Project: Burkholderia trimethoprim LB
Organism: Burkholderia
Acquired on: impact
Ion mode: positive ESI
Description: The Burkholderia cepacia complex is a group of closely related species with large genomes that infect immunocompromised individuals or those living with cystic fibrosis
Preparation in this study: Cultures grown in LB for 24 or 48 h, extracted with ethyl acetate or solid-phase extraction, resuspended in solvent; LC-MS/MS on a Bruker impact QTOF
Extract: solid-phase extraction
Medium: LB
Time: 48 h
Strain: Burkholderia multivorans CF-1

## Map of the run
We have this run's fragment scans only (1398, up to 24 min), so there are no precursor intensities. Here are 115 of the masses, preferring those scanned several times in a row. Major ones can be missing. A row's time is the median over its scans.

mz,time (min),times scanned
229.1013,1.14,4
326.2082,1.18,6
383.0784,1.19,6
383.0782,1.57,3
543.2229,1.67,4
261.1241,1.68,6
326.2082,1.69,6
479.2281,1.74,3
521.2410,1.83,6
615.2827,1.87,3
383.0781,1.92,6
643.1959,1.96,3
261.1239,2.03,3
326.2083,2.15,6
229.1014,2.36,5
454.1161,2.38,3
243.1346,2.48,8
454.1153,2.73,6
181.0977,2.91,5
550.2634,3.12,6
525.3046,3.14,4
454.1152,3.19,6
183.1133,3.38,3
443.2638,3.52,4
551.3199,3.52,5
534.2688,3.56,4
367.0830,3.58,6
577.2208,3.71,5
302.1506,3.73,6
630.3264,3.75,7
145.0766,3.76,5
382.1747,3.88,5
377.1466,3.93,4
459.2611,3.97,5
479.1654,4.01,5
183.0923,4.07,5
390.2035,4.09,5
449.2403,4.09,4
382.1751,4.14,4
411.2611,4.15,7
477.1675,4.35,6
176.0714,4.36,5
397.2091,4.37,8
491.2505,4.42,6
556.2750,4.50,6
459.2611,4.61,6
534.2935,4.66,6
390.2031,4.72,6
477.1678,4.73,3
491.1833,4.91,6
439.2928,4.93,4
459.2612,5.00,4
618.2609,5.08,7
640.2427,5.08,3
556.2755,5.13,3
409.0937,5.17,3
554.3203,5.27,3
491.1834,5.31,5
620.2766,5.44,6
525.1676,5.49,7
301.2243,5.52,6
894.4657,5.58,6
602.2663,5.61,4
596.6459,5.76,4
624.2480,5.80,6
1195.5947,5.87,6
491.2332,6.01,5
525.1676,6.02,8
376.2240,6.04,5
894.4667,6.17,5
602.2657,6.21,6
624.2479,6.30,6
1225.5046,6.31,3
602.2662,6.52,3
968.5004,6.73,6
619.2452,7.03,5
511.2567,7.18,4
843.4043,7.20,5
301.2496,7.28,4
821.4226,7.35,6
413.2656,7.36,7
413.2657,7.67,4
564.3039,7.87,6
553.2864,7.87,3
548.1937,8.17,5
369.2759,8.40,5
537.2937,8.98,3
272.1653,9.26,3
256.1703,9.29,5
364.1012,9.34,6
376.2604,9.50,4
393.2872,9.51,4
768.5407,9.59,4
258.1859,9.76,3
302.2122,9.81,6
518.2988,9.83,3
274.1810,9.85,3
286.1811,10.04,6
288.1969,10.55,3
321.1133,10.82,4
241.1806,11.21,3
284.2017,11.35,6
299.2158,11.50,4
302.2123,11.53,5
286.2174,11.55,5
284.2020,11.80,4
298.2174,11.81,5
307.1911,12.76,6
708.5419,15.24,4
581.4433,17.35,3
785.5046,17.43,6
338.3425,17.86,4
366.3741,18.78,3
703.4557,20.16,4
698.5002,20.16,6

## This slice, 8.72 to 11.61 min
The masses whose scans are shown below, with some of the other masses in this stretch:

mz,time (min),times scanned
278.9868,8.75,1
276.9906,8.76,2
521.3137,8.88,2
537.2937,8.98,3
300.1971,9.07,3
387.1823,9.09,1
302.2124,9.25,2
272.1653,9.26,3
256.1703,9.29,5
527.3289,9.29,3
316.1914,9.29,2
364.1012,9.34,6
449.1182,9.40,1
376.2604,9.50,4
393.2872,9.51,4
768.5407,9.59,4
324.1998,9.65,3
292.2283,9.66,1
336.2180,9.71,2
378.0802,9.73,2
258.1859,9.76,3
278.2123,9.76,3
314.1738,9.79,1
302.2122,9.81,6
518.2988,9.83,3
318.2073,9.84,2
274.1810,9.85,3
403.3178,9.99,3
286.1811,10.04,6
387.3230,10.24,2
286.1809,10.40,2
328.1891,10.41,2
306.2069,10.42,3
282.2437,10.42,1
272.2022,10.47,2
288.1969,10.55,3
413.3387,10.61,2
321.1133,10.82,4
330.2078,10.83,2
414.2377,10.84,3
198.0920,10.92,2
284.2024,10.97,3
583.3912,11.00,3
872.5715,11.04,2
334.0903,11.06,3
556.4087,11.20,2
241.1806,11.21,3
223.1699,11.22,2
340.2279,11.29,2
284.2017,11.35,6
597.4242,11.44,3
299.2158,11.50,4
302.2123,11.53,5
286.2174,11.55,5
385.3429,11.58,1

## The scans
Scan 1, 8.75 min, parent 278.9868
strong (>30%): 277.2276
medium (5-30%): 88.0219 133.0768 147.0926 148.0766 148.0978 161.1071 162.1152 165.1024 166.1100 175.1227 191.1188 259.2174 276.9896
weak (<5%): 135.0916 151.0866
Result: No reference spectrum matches. No confident formula.

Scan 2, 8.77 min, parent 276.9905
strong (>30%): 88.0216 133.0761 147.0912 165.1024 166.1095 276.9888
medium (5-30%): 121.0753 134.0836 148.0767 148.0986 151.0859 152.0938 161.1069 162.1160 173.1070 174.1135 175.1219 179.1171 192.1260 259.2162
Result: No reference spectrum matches. No confident formula.

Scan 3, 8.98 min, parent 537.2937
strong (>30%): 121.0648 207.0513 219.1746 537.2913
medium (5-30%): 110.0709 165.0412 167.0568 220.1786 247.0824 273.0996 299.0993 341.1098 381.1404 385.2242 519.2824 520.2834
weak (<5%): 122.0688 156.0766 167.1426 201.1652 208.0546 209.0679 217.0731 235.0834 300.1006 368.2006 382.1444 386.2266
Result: Likely formula C26H40N4O8 ([M+H]+, ion C26H41N4O8+).
Fragment ions: 537.2913: C26H41N4O8+ (precursor); 519.2824: C26H39N4O7+ loss of H2O; 385.2242: C21H29N4O3+; 381.1404: C16H21N4O7+; 341.1098: C13H17N4O7+; 299.0993: C11H15N4O6+; 273.0996: C15H15NO4+•; 235.0834: C10H11N4O3+; 219.1746: C15H23O+; 217.0731: C10H9N4O2+; 209.0679: C8H9N4O3+; 207.0513: C8H7N4O3+; 167.1426: C11H19O+; 167.0568: C6H7N4O2+; 165.0412: C6H5N4O2+; 156.0766: C6H10N3O2+; 121.0648: C8H9O+; 110.0709: C5H8N3+

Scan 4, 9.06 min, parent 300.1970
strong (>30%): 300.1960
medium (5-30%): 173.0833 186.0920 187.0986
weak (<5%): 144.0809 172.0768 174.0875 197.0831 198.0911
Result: Likely formula C19H25NO2 ([M+H]+, ion C19H26NO2+).
Fragment ions: 300.1960: C19H26NO2+ (precursor); 198.0911: C13H12NO+; 197.0831: C13H11NO+•; 187.0986: C12H13NO+•; 186.0920: C12H12NO+; 173.0833: C11H11NO+•; 172.0768: C11H10NO+; 144.0809: C10H10N+

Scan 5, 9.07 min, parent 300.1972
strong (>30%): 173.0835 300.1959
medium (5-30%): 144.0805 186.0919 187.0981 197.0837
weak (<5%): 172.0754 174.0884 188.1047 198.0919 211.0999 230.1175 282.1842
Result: Likely formula C19H25NO2 ([M+H]+, ion C19H26NO2+). Class: Quinolines and derivatives.
Fragment ions: 300.1959: C19H26NO2+ (precursor); 230.1175: C14H16NO2+ loss of C5H10; 198.0919: C13H12NO+; 197.0837: C13H11NO+•; 186.0919: C12H12NO+; 173.0835: C11H11NO+•; 172.0754: C11H10NO+; 144.0805: C10H10N+

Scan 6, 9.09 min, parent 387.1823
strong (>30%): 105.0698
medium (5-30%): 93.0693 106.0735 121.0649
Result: [M+H]+ of C22H26O6; best candidate, uncertain: Cc1ccc(C2OC3COC(c4ccc(C)cc4)OC3C(C(O)CO)O2)cc1.
Fragment ions: 121.0649: C8H9O+; 105.0698: C8H9+; 93.0693: C7H9+
Structure candidates for C22H26O6 [M+H]+, most likely first: Cc1ccc(C2OC3COC(c4ccc(C)cc4)OC3C(C(O)CO)O2)cc1, p=51%; Cc1ccc(C2OCC(C3OC(c4ccc(C)cc4)OC3C(O)CO)O2)cc1, p=5%; Cc1ccc(C2OCC(C(O)C(O)C3COC(c4ccc(C)cc4)O3)O2)cc1, p=4%; not listed, p=40%

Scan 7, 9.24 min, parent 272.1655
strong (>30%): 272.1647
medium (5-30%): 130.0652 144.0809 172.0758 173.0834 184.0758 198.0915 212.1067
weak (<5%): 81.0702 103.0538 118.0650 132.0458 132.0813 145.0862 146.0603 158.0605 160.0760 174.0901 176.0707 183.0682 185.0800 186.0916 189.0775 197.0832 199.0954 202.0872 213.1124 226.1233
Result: [M+H]+ of HMHQ-N-oxide:db (C17H21NO2); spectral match. CCCCC=CCc1c(C)c(O)c2ccccc2[n+]1[O-].
Fragment ions: 272.1647: C17H22NO2+ (precursor); 226.1233: C15H16NO+ loss of C2H6O; 212.1067: C14H14NO+ loss of C3H8O; 202.0872: C12H12NO2+ loss of C5H10; 198.0915: C13H12NO+ loss of C4H10O; 197.0832: C13H11NO+•; 186.0916: C12H12NO+ loss of C5H10O; 184.0758: C12H10NO+ loss of C5H12O; 176.0707: C10H10NO2+ loss of C7H12; 173.0834: C11H11NO+•; 172.0758: C11H10NO+; 160.0760: C10H10NO+; 158.0605: C10H8NO+; 146.0603: C9H8NO+; 144.0809: C10H10N+; 132.0813: C9H10N+; 130.0652: C9H8N+; 118.0650: C8H8N+; 103.0538: C8H7+; 81.0702: C6H9+

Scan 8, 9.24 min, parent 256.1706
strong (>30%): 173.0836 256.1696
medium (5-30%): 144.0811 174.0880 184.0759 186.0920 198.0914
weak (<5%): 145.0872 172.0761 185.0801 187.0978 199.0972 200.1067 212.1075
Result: The ion is C17H22NO+.
Fragment ions: 256.1696: C17H22NO+ (precursor); 212.1075: C14H14NO+ loss of C3H8; 200.1067: C13H14NO+ loss of C4H8; 198.0914: C13H12NO+ loss of C4H10; 186.0920: C12H12NO+ loss of C5H10; 184.0759: C12H10NO+ loss of C5H12; 173.0836: C11H11NO+•; 172.0761: C11H10NO+ loss of C6H12; 144.0811: C10H10N+

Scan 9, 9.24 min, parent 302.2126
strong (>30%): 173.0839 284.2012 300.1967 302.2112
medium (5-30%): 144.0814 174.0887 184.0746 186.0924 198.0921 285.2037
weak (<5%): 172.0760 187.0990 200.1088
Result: Likely formula C19H27NO2 ([M+H]+, ion C19H28NO2+). Class: Quinolines and derivatives.
Fragment ions: 302.2112: C19H28NO2+ (precursor); 284.2012: C19H26NO+ loss of H2O; 186.0924: C12H12NO+; 173.0839: C11H11NO+•; 172.0760: C11H10NO+; 144.0814: C10H10N+
Structure candidates for C19H27NO2 [M+H]+, most likely first: CCCCCCCCCc1c(C)c(O)c2ccccc2[n+]1[O-], p=26%; Cc1c(CCCCCCCCCO)[nH]c2ccccc2c1=O (in silico), p=4%; not listed, p=70%

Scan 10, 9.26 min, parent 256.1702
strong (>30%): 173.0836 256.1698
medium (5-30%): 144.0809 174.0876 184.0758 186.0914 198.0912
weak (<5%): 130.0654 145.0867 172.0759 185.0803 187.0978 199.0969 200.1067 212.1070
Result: The ion is C17H22NO+.
Fragment ions: 256.1698: C17H22NO+ (precursor); 212.1070: C14H14NO+ loss of C3H8; 200.1067: C13H14NO+ loss of C4H8; 198.0912: C13H12NO+ loss of C4H10; 186.0914: C12H12NO+ loss of C5H10; 184.0758: C12H10NO+ loss of C5H12; 173.0836: C11H11NO+•; 172.0759: C11H10NO+ loss of C6H12; 144.0809: C10H10N+; 130.0654: C9H8N+

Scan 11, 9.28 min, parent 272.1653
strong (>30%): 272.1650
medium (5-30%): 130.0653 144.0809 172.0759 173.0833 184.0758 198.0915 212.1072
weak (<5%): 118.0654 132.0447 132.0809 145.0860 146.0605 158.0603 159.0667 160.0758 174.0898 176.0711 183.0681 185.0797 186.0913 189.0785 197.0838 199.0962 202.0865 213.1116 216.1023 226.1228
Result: Neutral formula C17H21NO2 ([M+H]+); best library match HMHQ-N-oxide:db, SMILES CCCCC=CCc1c(C)c(O)c2ccccc2[n+]1[O-]. A positional isomer or stereoisomer could give the same spectrum.
Fragment ions: 272.1650: C17H22NO2+ (precursor); 226.1228: C15H16NO+ loss of C2H6O; 216.1023: C13H14NO2+ loss of C4H8; 212.1072: C14H14NO+ loss of C3H8O; 202.0865: C12H12NO2+ loss of C5H10; 198.0915: C13H12NO+ loss of C4H10O; 197.0838: C13H11NO+•; 189.0785: C11H11NO2+•; 186.0913: C12H12NO+ loss of C5H10O; 184.0758: C12H10NO+ loss of C5H12O; 176.0711: C10H10NO2+ loss of C7H12; 173.0833: C11H11NO+•; 172.0759: C11H10NO+; 160.0758: C10H10NO+; 158.0603: C10H8NO+; 146.0605: C9H8NO+; 144.0809: C10H10N+; 132.0809: C9H10N+; 132.0447: C8H6NO+; 130.0653: C9H8N+; 118.0654: C8H8N+

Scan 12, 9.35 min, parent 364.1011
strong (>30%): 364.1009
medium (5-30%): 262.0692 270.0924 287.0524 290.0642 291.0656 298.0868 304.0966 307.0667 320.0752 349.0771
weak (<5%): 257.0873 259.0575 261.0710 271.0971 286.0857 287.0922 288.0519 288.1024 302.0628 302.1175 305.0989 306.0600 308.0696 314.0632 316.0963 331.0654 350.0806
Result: Likely formula C21H17NO3S ([M+H]+, ion C21H18NO3S+).
Fragment ions: 364.1009: C21H18NO3S+ (precursor); 349.0771: C20H15NO3S+•; 331.0654: C20H13NO2S+•; 320.0752: C19H14NO2S+ loss of C2H4O; 316.0963: C20H14NO3+ loss of CH4S; 314.0632: C20H12NOS+; 307.0667: C18H13NO2S+•; 304.0966: C19H14NO3+ loss of C2H4S; 302.1175: C20H16NO2+ loss of CH2OS; 302.0628: C19H12NOS+ loss of C2H6O2; 298.0868: C20H12NO2+; 290.0642: C18H12NOS+ loss of C3H6O2; 288.1024: C19H14NO2+ loss of C2H4OS; 287.0524: C19H11OS+ loss of C2H7NO2; 286.0857: C19H12NO2+ loss of C2H6OS; 270.0924: C19H12NO+ loss of C2H6O2S; 262.0692: C17H12NS+; 259.0575: C18H11S+; 257.0873: C15H15NOS+•

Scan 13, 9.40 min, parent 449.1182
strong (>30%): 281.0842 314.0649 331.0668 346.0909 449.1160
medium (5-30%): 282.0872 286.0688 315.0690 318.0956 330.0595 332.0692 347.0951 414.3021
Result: Best ion formula, uncertain: C24H21N2O5S+.
Fragment ions: 449.1160: C24H21N2O5S+ (precursor); 346.0909: C21H16NO2S+; 331.0668: C20H13NO2S+•; 330.0595: C20H12NO2S+; 318.0956: C20H16NOS+; 286.0688: C19H12NS+

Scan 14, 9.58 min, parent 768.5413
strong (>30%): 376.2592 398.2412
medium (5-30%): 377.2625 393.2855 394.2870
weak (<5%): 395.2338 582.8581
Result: [2M+NH4]+ of C21H33N3O3; best candidate, uncertain: CC(C)(C)C(=O)Nc1cc(NC(=O)C(C)(C)C)cc(NC(=O)C(C)(C)C)c1. Another ion of the same compound would help confirm this.
Fragment ions: 395.2338: C24H31N2O3+; 393.2855: C21H37N4O3+; 376.2592: C21H34N3O3+

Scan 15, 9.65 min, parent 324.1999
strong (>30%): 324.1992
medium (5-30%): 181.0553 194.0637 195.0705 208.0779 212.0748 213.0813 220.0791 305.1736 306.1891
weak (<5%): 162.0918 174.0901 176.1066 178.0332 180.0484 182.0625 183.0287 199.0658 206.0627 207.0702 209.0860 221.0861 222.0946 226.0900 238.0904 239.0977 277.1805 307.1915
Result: Best ion formula, uncertain: C18H30NO2S+.
Fragment ions: 324.1992: C18H30NO2S+ (precursor); 306.1891: C18H28NOS+ loss of H2O; 239.0977: C12H17NO2S+•; 238.0904: C12H16NO2S+ loss of C6H14; 226.0900: C11H16NO2S+ loss of C7H14; 222.0946: C12H16NOS+; 221.0861: C12H15NOS+•; 213.0813: C10H15NO2S+•; 212.0748: C10H14NO2S+; 195.0705: C10H13NOS+•; 194.0637: C10H12NOS+; 181.0553: C9H11NOS+•; 180.0484: C9H10NOS+; 178.0332: C9H8NOS+; 176.1066: C11H14NO+; 162.0918: C10H12NO+

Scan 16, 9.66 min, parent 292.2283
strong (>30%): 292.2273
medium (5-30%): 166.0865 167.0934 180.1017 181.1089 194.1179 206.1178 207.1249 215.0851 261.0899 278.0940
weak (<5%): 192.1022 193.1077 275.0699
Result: Likely formula C18H29NO2 ([M+H]+, ion C18H30NO2+).
Fragment ions: 292.2273: C18H30NO2+ (precursor); 207.1249: C12H17NO2+•; 206.1178: C12H16NO2+ loss of C6H14; 194.1179: C11H16NO2+ loss of C7H14; 192.1022: C11H14NO2+; 180.1017: C10H14NO2+; 167.0934: C9H13NO2+•; 166.0865: C9H12NO2+
Structure candidates for C18H29NO2 [M+H]+, most likely first: CCCCCC(C)=CCc1nc(O)c(C)c(O)c1CCC, p=24%; not listed, p=76%

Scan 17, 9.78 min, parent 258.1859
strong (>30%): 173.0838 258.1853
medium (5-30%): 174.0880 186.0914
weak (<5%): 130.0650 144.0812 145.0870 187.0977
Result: [M+H]+ of C17H23NO, probably HMHQ, CCCCCCCc1[nH]c2ccccc2c(=O)c1C.
Fragment ions: 258.1853: C17H24NO+ (precursor); 186.0914: C12H12NO+ loss of C5H12; 173.0838: C11H11NO+•; 144.0812: C10H10N+
Structure candidates for C17H23NO [M+H]+, most likely first: HMHQ, CCCCCCCc1[nH]c2ccccc2c(=O)c1C, p=83%; not listed, p=17%

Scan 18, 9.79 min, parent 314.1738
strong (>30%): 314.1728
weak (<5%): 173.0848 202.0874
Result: [M+Na]+ of C17H25NO3; best candidate, uncertain: Phe-C8:0, CCCCCCCC(=O)NC(Cc1ccccc1)C(=O)O. Another ion of the same compound would help confirm this.
Fragment ions: 314.1728: C17H25NNaO3+ (precursor); 202.0874: C12H12NO2+

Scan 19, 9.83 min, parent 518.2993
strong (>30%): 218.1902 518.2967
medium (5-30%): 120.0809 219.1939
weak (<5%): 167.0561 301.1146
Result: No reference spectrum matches. No confident formula. Low-mass fragments fit 120.0809 C8H10N+.

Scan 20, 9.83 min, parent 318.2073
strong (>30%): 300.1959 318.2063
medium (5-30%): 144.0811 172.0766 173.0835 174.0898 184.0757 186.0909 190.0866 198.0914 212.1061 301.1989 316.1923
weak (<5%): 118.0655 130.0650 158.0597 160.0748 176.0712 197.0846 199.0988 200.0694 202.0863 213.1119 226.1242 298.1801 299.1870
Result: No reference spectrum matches. Candidate ion formulas, none certain: C19H28NO3+, score 0.94. Top candidate: [M+H]+ of C19H27NO3. If C19H28NO3+: fragment formulas: 300.1959 C19H26NO2+, 202.0863 C12H12NO2+, 190.0866 C11H12NO2+, 186.0909 C12H12NO+, 176.0712 C10H10NO2+, 172.0766 C11H10NO+, 160.0748 C10H10NO+, 144.0811 C10H10N+, 130.0650 C9H8N+, 118.0655 C8H8N+. Mass differences fit H2O to 300.1959.

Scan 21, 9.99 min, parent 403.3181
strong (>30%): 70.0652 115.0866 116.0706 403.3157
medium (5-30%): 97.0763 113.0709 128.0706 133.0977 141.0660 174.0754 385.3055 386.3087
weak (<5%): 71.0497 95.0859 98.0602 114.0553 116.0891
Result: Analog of FA 16:1 amide of ornithine; mass difference +34.0055, +H2O2. That gives C21H42N2O5 ([M+H]+). Likely change: two hydroxyls across a double bond. Treat the relationship as a lead only.
Fragment ions: 403.3157: C21H43N2O5+ (precursor); 385.3055: C21H41N2O4+ loss of H2O; 133.0977: C5H13N2O2+; 116.0706: C5H10NO2+; 115.0866: C5H11N2O+; 98.0602: C5H8NO+; 97.0763: C5H9N2+; 95.0859: C7H11+; 71.0497: C4H7O+; 70.0652: C4H8N+

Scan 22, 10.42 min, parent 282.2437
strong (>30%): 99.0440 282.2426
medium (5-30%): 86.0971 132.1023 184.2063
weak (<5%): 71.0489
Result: Best ion formula, uncertain: C17H32NO2+.
Fragment ions: 282.2426: C17H32NO2+ (precursor); 184.2063: C12H26N+ loss of C5H6O2; 132.1023: C6H14NO2+; 99.0440: C5H7O2+; 86.0971: C5H12N+; 71.0489: C4H7O+

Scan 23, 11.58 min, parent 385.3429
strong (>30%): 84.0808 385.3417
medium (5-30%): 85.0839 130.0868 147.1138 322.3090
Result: Likely formula C22H44N2O3 ([M+H]+, ion C22H45N2O3+).
Fragment ions: 385.3417: C22H45N2O3+ (precursor); 147.1138: C6H15N2O2+; 130.0868: C6H12NO2+; 84.0808: C5H10N+
Structure candidates for C22H44N2O3 [M+H]+, most likely first: Lys-C16:0, CCCCCCCCCCCCCCCC(=O)NC(CCCCN)C(=O)O, p=23%; CCC(C)CC(C)CCCCCCCCC(=O)NC(CCCCN)C(=O)O (in silico), p=4%; not listed, p=73%

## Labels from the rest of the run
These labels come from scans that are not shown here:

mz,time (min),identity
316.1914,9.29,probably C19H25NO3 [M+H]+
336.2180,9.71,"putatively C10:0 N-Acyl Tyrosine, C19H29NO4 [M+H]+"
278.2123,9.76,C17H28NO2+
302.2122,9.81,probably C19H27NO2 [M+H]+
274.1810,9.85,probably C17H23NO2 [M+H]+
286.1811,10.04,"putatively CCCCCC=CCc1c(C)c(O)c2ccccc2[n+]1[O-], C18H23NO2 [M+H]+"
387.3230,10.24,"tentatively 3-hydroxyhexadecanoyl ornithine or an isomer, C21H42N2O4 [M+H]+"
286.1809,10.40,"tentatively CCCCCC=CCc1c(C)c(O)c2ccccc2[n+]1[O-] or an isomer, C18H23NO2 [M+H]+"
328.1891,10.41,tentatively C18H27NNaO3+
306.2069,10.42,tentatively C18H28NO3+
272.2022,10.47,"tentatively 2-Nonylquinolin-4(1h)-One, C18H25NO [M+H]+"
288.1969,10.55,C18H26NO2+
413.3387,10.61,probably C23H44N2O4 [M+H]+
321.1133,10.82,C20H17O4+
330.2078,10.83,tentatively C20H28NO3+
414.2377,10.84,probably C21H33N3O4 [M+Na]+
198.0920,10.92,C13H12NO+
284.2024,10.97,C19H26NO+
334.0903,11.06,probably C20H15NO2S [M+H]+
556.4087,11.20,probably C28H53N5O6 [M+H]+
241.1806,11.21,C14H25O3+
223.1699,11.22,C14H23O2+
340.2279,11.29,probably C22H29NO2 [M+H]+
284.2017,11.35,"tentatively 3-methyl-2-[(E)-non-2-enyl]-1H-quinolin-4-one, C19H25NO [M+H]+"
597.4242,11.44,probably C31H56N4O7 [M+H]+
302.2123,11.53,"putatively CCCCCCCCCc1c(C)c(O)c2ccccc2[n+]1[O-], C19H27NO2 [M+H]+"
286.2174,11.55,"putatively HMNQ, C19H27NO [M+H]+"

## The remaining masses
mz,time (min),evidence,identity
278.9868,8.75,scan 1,no label
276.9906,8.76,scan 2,no label
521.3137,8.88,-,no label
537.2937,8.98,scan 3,probably C26H40N4O8 [M+H]+
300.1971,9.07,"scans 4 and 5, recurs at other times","probably C19H25NO2 [M+H]+ (perhaps background, or a peak's tail)"
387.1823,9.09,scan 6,"tentatively Cc1ccc(C2OC3COC(c4ccc(C)cc4)OC3C(C(O)CO)O2)cc1, C22H26O6 [M+H]+"
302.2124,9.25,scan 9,probably C19H27NO2 [M+H]+
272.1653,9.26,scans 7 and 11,"putatively HMHQ-N-oxide:db, C17H21NO2 [M+H]+"
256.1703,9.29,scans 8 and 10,C17H22NO+
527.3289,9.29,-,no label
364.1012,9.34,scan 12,probably C21H17NO3S [M+H]+
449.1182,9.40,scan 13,tentatively C24H21N2O5S+
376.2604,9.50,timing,"probably [M+H]+ of the molecule that gives 768.5407 (C21H33N3O3), usually a lab contaminant"
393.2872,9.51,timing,"probably [M+NH4]+ of the molecule that gives 768.5407 (C21H33N3O3), usually a lab contaminant"
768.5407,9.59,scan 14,"tentatively CC(C)(C)C(=O)Nc1cc(NC(=O)C(C)(C)C)cc(NC(=O)C(C)(C)C)c1, C21H33N3O3 [2M+NH4]+, usually a lab contaminant"
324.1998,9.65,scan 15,tentatively C18H30NO2S+
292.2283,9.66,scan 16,probably C18H29NO2 [M+H]+
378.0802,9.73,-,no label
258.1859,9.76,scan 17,"likely HMHQ, C17H23NO [M+H]+"
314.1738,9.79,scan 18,"tentatively Phe-C8:0, C17H25NO3 [M+Na]+"
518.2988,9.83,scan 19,no label
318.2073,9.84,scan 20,no label
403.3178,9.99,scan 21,probably C21H42N2O5 [M+H]+
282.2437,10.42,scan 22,tentatively C17H32NO2+
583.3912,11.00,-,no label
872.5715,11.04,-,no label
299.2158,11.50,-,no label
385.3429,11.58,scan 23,probably C22H44N2O3 [M+H]+

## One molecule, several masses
- At 9.59 min, 3 masses probably come from one molecule, tentatively CC(C)(C)C(=O)Nc1cc(NC(=O)C(C)(C)C)cc(NC(=O)C(C)(C)C)c1 (C21H33N3O3), usually a lab contaminant: 768.5407 [2M+NH4]+, 376.2604 [M+H]+ and 393.2872 [M+NH4]+.